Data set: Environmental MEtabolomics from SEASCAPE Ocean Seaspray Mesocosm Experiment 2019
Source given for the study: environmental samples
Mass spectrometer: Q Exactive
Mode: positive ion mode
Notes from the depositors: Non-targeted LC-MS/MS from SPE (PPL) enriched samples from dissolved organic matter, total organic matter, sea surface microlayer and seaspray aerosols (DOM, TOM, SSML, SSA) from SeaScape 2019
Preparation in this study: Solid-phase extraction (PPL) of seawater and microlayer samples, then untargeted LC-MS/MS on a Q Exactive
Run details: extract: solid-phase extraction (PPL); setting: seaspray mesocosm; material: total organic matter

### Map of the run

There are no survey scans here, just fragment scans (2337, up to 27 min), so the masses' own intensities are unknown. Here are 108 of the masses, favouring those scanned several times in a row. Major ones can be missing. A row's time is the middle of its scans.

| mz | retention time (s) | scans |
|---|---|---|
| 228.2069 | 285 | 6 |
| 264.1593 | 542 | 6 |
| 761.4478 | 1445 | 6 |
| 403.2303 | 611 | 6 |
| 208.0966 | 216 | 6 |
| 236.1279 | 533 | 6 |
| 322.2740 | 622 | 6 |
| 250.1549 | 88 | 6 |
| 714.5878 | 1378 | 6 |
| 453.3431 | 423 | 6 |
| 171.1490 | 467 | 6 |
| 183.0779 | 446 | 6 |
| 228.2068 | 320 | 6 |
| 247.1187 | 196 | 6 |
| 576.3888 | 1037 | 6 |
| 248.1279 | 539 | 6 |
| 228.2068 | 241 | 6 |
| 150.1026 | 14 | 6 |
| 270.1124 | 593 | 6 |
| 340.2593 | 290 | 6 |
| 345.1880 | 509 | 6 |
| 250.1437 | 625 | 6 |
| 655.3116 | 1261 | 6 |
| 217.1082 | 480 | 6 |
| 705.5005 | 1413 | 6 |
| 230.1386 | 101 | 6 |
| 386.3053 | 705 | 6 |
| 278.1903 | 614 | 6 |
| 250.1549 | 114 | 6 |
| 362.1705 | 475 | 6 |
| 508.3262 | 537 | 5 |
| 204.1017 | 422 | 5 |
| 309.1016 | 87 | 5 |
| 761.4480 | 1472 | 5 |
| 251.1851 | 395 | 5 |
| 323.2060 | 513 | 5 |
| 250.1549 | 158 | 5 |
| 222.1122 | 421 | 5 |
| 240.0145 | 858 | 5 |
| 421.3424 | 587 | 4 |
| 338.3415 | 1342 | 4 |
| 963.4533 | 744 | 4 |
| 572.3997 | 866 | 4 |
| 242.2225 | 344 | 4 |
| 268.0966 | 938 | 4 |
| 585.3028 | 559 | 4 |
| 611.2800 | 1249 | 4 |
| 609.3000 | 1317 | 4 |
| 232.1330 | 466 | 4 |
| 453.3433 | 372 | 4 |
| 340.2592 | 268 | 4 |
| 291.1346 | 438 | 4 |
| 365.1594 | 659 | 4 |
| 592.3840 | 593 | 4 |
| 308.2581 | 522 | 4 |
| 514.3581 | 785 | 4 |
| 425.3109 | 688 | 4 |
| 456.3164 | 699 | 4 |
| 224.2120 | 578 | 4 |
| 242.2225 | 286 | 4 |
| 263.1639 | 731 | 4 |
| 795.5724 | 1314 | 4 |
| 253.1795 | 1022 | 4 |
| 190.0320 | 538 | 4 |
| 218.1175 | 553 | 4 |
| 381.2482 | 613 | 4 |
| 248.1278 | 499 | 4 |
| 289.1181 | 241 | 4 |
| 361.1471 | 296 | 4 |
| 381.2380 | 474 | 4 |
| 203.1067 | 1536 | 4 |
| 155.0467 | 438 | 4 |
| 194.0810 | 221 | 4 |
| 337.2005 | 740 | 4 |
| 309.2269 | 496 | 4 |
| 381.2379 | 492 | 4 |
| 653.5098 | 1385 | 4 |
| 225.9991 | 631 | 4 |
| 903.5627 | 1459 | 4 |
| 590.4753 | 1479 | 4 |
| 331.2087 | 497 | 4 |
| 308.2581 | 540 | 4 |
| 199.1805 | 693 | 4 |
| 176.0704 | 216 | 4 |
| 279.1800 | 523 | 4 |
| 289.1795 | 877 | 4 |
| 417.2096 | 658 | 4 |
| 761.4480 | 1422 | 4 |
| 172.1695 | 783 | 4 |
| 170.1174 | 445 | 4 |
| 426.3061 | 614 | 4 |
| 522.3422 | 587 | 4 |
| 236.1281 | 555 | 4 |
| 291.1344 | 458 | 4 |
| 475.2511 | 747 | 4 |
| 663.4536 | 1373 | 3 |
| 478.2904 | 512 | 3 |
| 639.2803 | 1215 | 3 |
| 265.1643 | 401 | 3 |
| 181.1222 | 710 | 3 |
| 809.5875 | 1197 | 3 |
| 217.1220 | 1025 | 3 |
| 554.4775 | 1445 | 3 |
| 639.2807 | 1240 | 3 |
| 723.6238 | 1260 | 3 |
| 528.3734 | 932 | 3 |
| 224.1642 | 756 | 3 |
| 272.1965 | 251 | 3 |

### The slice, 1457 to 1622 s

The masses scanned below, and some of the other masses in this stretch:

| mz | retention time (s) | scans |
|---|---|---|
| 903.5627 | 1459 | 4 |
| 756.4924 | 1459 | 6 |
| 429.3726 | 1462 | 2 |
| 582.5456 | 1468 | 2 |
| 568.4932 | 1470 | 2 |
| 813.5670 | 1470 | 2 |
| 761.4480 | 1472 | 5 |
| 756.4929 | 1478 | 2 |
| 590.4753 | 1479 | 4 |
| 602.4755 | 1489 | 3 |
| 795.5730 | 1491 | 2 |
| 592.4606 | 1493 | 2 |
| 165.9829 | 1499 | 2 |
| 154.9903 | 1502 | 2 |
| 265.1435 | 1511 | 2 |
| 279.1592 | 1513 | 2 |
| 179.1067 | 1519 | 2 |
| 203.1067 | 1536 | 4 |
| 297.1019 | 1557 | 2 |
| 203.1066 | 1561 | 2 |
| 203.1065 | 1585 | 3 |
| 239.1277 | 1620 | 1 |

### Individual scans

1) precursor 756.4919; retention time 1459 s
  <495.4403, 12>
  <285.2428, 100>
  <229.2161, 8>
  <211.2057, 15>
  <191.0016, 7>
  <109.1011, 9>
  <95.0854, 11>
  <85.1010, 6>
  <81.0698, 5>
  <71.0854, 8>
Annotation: Lipid: SQDG 14:0_14:0 (C37H70O12S, [M+NH4]+). Branching and the place of the chain on the backbone are not determined.
Fragment ions:
  495.4403: C31H59O4+
  285.2428: C17H33O3+
  229.2161: C14H29O2+
  211.2057: C14H27O+
  191.0016: C6H7O5S+
  109.1011: C8H13+
  95.0854: C7H11+
  85.1010: C6H13+
  81.0698: C6H9+
  71.0854: C5H11+

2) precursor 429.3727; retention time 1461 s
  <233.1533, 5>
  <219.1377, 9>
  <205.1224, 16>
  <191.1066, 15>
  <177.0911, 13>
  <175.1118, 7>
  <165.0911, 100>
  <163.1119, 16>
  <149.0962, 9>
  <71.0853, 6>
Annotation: Ion formula C29H49O2+; adduct and structure open. Class: Prenol lipids.
Fragment ions:
  233.1533: C15H21O2+
  219.1377: C14H19O2+
  205.1224: C13H17O2+
  191.1066: C12H15O2+
  177.0911: C11H13O2+
  175.1118: C12H15O+
  165.0911: C10H13O2+
  163.1119: C11H15O+
  149.0962: C10H13O+
  71.0853: C5H11+

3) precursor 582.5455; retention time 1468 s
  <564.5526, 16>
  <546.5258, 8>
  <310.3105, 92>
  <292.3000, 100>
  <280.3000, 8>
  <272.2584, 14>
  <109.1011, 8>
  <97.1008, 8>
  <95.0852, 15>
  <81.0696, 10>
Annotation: Ion formula C36H72NO4+; adduct and structure open.
Fragment ions:
  546.5258: C36H68NO2+
  310.3105: C20H40NO+
  292.3000: C20H38N+
  280.3000: C19H38N+
  272.2584: C16H34NO2+
  109.1011: C8H13+
  97.1008: C7H13+
  95.0852: C7H11+
  81.0696: C6H9+

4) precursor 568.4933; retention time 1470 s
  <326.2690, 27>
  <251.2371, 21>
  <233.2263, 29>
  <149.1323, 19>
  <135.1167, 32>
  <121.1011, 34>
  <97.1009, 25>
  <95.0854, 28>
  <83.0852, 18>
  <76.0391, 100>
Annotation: Ion formula C34H66NO5+; adduct and structure open.
Fragment ions:
  326.2690: C19H36NO3+
  251.2371: C17H31O+
  233.2263: C17H29+
  149.1323: C11H17+
  135.1167: C10H15+
  121.1011: C9H13+
  97.1009: C7H13+
  95.0854: C7H11+
  83.0852: C6H11+
  76.0391: C2H6NO2+

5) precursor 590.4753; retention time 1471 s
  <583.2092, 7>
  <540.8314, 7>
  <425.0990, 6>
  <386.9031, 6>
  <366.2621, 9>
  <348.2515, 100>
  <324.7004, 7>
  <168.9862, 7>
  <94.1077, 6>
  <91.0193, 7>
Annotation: C34H65NNaO5+; most likely C34H65NO5 as [M+Na]+. No structure assigned. This ion alone may not settle the call.
Fragment ions:
  366.2621: C19H37NNaO4+
  348.2515: C19H35NNaO3+

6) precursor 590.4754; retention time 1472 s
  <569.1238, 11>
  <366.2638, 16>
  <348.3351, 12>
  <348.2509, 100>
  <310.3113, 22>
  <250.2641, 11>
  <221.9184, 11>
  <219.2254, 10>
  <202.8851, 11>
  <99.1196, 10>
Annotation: C34H65NNaO5+; most likely C34H65NO5 as [M+Na]+. No structure assigned. Class: Carboxylic acids and derivatives. This ion alone may not settle the call.
Fragment ions:
  366.2638: C21H36NO4+
  348.2509: C19H35NNaO3+
  310.3113: C20H40NO+

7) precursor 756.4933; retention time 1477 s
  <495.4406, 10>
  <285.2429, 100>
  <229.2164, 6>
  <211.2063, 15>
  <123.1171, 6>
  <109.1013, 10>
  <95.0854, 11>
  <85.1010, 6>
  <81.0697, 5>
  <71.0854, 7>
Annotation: The fragments point to sulfoquinovosyldiacylglycerol: SQDG 14:0_14:0, C37H70O12S, [M+NH4]+.
Fragment ions:
  495.4406: C31H59O4+
  285.2429: C17H33O3+
  229.2164: C14H29O2+
  211.2063: C14H27O+
  123.1171: C9H15+
  109.1013: C8H13+
  95.0854: C7H11+
  85.1010: C6H13+
  81.0697: C6H9+
  71.0854: C5H11+

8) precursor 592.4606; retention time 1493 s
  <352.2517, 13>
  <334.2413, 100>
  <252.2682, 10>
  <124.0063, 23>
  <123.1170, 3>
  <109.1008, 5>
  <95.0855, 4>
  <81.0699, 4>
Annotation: C32H66NO6S+; most likely C32H65NO6S as [M+H]+. No structure assigned. Class: Fatty Acyls.
Fragment ions:
  352.2517: C17H38NO4S+
  334.2413: C17H36NO3S+
  252.2682: C17H34N+
  124.0063: C2H6NO3S+
  109.1008: C8H13+
  95.0855: C7H11+
  81.0699: C6H9+
Ranked candidates for C32H65NO6S [M+H]+:
  0.23 CC(C)CCCCCCCCCCCC(O)C(CS(=O)(=O)O)NC(=O)C(O)CCCCCCCCCCC(C)C
  0.03 CCCCCCCCCCCCCCC(O)C(CS(=O)(=O)O)NC(=O)C(O)CCCCCCCCCCCCC
  0.74 other

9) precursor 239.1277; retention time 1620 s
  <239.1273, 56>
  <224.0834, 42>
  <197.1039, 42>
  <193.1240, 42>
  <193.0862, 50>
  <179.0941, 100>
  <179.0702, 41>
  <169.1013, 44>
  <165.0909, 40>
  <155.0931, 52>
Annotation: Best ion formula, uncertain: C13H19O4+.

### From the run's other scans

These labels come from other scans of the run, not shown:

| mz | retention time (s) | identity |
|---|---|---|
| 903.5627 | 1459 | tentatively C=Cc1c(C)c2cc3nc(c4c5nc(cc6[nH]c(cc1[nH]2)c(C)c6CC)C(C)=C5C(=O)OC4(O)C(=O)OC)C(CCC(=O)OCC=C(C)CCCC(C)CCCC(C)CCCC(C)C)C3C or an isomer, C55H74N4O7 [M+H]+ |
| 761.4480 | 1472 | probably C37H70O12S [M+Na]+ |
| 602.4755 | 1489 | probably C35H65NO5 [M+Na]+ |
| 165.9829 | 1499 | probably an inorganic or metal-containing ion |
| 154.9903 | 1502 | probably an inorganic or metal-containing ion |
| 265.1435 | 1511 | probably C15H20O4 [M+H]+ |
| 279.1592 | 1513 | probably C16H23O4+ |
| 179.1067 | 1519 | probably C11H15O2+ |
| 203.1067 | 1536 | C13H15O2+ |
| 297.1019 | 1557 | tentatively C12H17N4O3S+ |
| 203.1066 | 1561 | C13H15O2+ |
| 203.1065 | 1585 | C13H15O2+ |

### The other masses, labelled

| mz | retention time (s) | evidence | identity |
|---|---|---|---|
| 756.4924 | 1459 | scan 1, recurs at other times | SQDG 14:0_14:0, C37H70O12S [M+NH4]+ (perhaps background, or a peak's tail) |
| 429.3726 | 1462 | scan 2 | C29H49O2+ |
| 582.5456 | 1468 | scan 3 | C36H72NO4+ |
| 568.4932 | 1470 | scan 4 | C34H66NO5+ |
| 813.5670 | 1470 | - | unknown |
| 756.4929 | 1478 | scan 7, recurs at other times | SQDG 14:0_14:0, C37H70O12S [M+NH4]+ (perhaps background, or a peak's tail) |
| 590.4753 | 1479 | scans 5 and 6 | probably C34H65NO5 [M+Na]+ |
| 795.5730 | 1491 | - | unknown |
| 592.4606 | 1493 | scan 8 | probably C32H65NO6S [M+H]+ |
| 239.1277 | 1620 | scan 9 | tentatively C13H19O4+ |